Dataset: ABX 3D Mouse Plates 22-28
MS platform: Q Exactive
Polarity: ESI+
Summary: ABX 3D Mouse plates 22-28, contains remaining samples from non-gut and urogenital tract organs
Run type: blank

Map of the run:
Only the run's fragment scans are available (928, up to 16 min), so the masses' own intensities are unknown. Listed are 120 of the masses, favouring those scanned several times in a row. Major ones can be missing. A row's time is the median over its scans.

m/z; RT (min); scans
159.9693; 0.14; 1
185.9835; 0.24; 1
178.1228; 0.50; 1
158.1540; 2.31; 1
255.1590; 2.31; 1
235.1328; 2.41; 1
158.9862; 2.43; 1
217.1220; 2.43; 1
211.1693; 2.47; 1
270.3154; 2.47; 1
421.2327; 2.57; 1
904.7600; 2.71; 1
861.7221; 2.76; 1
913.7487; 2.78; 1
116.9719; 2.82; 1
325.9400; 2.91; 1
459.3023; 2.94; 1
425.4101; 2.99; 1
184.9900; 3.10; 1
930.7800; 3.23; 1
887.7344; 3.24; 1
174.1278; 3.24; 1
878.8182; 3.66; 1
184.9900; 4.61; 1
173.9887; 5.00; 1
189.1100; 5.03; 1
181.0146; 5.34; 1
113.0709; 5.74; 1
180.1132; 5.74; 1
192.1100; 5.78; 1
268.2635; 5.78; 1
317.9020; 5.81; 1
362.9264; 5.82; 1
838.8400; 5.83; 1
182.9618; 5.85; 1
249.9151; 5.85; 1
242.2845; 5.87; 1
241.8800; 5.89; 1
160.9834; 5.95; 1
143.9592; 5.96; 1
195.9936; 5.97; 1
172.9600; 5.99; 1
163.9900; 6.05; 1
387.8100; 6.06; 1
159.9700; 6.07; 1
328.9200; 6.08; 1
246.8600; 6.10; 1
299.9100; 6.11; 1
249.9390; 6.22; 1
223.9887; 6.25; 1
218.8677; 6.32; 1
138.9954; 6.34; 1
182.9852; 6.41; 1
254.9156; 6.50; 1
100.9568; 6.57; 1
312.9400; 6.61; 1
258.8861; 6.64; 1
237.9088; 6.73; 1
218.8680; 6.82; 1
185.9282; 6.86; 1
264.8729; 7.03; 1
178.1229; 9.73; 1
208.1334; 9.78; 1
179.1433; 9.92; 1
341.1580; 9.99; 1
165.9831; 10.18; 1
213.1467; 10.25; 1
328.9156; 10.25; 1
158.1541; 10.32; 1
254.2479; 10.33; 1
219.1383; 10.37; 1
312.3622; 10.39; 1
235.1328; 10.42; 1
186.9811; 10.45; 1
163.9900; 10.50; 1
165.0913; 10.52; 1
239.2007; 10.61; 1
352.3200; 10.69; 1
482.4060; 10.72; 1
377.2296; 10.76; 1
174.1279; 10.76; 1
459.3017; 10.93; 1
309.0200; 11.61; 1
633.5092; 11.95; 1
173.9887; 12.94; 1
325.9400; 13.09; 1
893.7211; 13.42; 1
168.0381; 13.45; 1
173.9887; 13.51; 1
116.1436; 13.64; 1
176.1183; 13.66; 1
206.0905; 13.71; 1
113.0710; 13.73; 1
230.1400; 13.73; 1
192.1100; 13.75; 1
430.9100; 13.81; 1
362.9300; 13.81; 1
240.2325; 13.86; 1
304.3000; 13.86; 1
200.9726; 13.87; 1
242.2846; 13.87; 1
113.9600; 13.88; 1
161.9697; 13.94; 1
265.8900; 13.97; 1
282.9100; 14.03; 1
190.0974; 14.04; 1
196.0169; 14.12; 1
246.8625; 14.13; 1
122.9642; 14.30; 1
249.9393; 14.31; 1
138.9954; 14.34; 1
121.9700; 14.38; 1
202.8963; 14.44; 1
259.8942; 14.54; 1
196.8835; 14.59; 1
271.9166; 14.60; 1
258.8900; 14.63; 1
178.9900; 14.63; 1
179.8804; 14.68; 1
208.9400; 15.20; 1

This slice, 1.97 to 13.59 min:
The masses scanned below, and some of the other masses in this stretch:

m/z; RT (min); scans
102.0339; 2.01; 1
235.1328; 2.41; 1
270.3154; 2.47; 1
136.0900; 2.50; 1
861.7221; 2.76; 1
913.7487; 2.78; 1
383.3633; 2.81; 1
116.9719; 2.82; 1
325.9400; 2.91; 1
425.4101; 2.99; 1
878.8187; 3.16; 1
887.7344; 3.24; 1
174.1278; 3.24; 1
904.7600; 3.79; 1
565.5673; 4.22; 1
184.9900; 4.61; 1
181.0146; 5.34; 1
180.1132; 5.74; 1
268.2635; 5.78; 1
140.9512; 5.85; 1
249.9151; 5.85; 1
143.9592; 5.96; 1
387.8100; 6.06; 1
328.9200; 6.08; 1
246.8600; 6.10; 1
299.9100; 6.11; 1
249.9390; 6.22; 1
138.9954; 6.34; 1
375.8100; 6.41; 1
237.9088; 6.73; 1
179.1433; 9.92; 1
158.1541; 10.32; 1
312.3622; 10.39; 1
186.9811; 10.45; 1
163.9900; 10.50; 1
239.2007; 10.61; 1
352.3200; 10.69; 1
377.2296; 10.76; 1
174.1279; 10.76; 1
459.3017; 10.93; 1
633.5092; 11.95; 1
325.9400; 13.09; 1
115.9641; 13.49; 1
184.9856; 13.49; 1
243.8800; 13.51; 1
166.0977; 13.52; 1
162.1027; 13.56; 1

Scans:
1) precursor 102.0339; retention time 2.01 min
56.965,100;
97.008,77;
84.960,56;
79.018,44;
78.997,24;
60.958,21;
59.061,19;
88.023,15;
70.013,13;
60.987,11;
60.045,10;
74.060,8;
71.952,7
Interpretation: No confident match or formula.

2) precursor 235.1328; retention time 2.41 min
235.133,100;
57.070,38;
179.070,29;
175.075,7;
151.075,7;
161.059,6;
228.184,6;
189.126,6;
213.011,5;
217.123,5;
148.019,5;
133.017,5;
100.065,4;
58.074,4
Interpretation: Likely formula C14H18O3 ([M+H]+, ion C14H19O3+). Estimated probability 0.71.
Annotated peaks: 235.133 = C14H19O3+ (precursor); 217.123 = C14H17O2+ loss of H2O; 179.070 = C10H11O3+ loss of C4H8; 175.075 = C11H11O2+ loss of C3H8O; 161.059 = C10H9O2+ loss of C4H10O; 151.075 = C9H11O2+ loss of C5H8O; 57.070 = C4H9+

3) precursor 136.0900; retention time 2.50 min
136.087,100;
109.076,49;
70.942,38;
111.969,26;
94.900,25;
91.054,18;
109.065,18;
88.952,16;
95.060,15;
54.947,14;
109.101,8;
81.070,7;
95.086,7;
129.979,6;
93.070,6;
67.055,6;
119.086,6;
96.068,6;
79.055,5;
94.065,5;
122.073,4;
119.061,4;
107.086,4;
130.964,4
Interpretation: Not annotated.

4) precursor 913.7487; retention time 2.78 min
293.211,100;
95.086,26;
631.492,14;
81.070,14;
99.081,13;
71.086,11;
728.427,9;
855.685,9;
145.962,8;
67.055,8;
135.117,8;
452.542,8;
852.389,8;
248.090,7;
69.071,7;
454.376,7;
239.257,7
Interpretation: Ion formula probably C57H101O8+. Another ion of the same compound would help confirm this. Estimated probability 0.85.
Annotated peaks: 631.492 = C39H67O6+; 293.211 = C18H29O3+; 135.117 = C10H15+; 99.081 = C6H11O+; 95.086 = C7H11+; 81.070 = C6H9+; 71.086 = C5H11+; 69.071 = C5H9+; 67.055 = C5H7+

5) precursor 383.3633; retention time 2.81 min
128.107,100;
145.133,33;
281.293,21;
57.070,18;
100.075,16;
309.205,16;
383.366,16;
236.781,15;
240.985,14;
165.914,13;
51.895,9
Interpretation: Ion formula probably C23H47N2O2+. Estimated probability 0.73.
Annotated peaks: 383.366 = C23H47N2O2+ (precursor); 281.293 = C18H37N2+; 145.133 = C7H17N2O+; 128.107 = C7H14NO+; 100.075 = C5H10NO+; 57.070 = C4H9+

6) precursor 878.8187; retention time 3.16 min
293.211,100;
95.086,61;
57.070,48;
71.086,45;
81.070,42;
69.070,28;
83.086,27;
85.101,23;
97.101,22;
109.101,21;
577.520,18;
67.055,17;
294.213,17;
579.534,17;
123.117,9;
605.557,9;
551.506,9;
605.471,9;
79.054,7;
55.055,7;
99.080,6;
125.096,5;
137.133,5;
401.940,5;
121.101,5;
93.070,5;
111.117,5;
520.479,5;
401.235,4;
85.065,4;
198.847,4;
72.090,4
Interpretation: Likely formula C55H104O6 ([M+NH4]+, ion C55H108NO6+). Estimated probability 0.90.
Annotated peaks: 579.534 = C37H71O4+; 577.520 = C37H69O4+; 551.506 = C35H67O4+; 293.211 = C18H29O3+; 137.133 = C10H17+; 125.096 = C8H13O+; 123.117 = C9H15+; 121.101 = C9H13+; 111.117 = C8H15+; 109.101 = C8H13+; 99.080 = C6H11O+; 97.101 = C7H13+; 95.086 = C7H11+; 93.070 = C7H9+; 85.101 = C6H13+; 85.065 = C5H9O+; 83.086 = C6H11+; 81.070 = C6H9+; 79.054 = C6H7+; 71.086 = C5H11+; 69.070 = C5H9+; 67.055 = C5H7+; 57.070 = C4H9+; 55.055 = C4H7+

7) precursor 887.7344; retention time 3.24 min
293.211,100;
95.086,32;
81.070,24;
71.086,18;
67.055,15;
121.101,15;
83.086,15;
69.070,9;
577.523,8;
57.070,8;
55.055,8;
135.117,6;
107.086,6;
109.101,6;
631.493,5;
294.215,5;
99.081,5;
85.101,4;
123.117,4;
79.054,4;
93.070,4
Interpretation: Ion formula probably C55H99O8+. Another ion of the same compound would help confirm this. Estimated probability 0.87.
Annotated peaks: 631.493 = C39H67O6+; 293.211 = C18H29O3+; 135.117 = C10H15+; 123.117 = C9H15+; 121.101 = C9H13+; 109.101 = C8H13+; 107.086 = C8H11+; 99.081 = C6H11O+; 95.086 = C7H11+; 85.101 = C6H13+; 83.086 = C6H11+; 81.070 = C6H9+; 71.086 = C5H11+; 69.070 = C5H9+; 67.055 = C5H7+; 57.070 = C4H9+; 55.055 = C4H7+

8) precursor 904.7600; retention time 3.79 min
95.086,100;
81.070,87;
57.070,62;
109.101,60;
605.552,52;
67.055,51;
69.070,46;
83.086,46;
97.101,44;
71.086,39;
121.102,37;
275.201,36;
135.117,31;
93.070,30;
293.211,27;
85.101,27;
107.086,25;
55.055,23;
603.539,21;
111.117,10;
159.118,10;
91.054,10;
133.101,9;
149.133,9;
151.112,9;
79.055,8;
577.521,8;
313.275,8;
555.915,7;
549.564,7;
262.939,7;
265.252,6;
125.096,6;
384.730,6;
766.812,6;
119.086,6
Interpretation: Likely formula C55H98O8 ([M+NH4]+, ion C55H102NO8+). Estimated probability 0.86. Class: Glycerolipids. A better scan would help confirm this.
Annotated peaks: 605.552 = C39H73O4+; 577.521 = C37H69O4+; 313.275 = C19H37O3+; 293.211 = C18H29O3+; 275.201 = C18H27O2+; 265.252 = C18H33O+; 159.118 = C12H15+; 151.112 = C10H15O+; 149.133 = C11H17+; 135.117 = C10H15+; 133.101 = C10H13+; 125.096 = C8H13O+; 121.102 = C9H13+; 119.086 = C9H11+; 111.117 = C8H15+; 109.101 = C8H13+; 107.086 = C8H11+; 97.101 = C7H13+; 95.086 = C7H11+; 93.070 = C7H9+; 91.054 = C7H7+; 85.101 = C6H13+; 83.086 = C6H11+; 81.070 = C6H9+; 79.055 = C6H7+; 71.086 = C5H11+; 69.070 = C5H9+; 67.055 = C5H7+; 57.070 = C4H9+; 55.055 = C4H7+

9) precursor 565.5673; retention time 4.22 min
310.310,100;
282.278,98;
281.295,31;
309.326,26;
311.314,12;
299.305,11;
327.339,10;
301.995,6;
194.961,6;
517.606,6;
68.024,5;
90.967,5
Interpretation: [M+H]+ of C36H72N2O2; a weak lead is N-[2-(hexadecanoylamino)ethyl]octadecanamide, CCCCCCCCCCCCCCCCCC(=O)NCCNC(=O)CCCCCCCCCCCCCCC or something close to it. Estimated probability 0.52. Class: Fatty Acyls.
Annotated peaks: 327.339 = C20H43N2O+; 310.310 = C20H40NO+; 309.326 = C20H41N2+; 299.305 = C18H39N2O+; 282.278 = C18H36NO+; 281.295 = C18H37N2+
Structure candidates for C36H72N2O2 [M+H]+, most likely first: N-[2-(hexadecanoylamino)ethyl]octadecanamide, CCCCCCCCCCCCCCCCCC(=O)NCCNC(=O)CCCCCCCCCCCCCCC, p=0.43; not listed, p=0.57

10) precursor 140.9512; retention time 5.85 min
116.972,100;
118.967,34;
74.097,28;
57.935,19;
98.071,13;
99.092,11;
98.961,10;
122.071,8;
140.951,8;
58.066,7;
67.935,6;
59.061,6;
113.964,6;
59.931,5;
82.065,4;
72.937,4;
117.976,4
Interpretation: No confident match or formula.

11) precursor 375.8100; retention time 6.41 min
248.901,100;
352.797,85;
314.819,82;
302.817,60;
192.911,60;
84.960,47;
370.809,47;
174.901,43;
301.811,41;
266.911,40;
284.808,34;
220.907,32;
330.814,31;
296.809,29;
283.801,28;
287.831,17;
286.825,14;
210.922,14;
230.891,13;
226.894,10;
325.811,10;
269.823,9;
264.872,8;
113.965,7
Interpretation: Reads as inorganic or metal-containing ion. Estimated probability 0.80.

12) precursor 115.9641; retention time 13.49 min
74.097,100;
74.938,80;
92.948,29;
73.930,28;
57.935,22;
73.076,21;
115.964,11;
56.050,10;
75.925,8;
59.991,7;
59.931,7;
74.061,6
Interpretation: Reads as inorganic or metal-containing ion. Estimated probability 0.80.

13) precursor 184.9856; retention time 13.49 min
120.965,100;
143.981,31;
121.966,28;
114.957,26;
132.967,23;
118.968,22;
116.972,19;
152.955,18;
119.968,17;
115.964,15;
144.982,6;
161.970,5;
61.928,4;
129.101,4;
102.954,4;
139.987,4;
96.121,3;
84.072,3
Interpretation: Reads as inorganic or metal-containing ion. Estimated probability 0.80.

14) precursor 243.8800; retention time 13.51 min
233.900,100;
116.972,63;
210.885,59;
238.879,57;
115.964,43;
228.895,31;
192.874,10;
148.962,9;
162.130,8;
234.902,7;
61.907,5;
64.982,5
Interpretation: Reads as inorganic or metal-containing ion. Estimated probability 0.80.

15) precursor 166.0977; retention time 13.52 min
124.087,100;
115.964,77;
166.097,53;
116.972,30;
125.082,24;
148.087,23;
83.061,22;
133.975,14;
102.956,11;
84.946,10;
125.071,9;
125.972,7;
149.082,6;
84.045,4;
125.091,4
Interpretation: Ion formula C8H12N3O+; adduct and structure open. A better scan would help confirm this.

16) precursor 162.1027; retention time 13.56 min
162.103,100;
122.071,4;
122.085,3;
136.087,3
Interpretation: Likely formula C9H11N3 ([M+H]+, ion C9H12N3+). Estimated probability 0.71.
Annotated peaks: 162.103 = C9H12N3+ (precursor); 136.087 = C7H10N3+ loss of C2H2; 122.085 = C7H10N2+•; 122.071 = C6H8N3+ loss of C3H4

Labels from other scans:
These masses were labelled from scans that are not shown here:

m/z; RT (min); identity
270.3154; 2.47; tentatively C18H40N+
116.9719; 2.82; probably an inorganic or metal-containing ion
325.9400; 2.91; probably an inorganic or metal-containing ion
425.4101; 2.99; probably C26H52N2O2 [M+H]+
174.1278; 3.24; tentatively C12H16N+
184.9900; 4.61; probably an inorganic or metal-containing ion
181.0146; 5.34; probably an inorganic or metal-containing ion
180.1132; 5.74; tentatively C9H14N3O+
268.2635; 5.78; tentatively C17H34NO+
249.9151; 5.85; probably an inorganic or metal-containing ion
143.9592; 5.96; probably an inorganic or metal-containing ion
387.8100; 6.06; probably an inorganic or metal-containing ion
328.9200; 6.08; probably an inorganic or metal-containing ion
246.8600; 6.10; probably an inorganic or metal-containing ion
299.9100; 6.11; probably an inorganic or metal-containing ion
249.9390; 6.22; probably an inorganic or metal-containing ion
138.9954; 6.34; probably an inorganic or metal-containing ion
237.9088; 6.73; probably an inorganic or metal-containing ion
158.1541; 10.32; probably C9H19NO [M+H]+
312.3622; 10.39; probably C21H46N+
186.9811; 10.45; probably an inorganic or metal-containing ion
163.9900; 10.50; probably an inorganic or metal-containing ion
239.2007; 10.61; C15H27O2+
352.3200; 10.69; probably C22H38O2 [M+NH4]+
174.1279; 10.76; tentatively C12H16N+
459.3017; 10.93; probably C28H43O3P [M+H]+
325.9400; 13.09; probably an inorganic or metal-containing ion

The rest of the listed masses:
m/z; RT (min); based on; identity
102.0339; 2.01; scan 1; unknown
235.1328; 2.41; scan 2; probably C14H18O3 [M+H]+
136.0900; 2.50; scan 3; unknown
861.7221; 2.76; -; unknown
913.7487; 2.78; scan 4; tentatively C57H101O8+
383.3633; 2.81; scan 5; tentatively C23H47N2O2+
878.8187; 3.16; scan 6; probably C55H104O6 [M+NH4]+
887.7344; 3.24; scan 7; tentatively C55H99O8+
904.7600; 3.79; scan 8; probably C55H98O8 [M+NH4]+
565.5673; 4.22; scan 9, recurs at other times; tentatively N-[2-(hexadecanoylamino)ethyl]octadecanamide or an isomer, C36H72N2O2 [M+H]+, usually a lab contaminant (perhaps background, or a peak's tail)
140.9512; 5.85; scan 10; unknown
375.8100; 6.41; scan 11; probably an inorganic or metal-containing ion
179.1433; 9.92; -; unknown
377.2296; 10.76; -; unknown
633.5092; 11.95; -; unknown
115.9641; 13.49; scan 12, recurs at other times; probably an inorganic or metal-containing ion (perhaps background, or a peak's tail)
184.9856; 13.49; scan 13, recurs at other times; probably an inorganic or metal-containing ion (perhaps background, or a peak's tail)
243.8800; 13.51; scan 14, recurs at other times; probably an inorganic or metal-containing ion (perhaps background, or a peak's tail)
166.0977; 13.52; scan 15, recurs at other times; probably C8H12N3O+ (perhaps background, or a peak's tail)
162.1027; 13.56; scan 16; probably C9H11N3 [M+H]+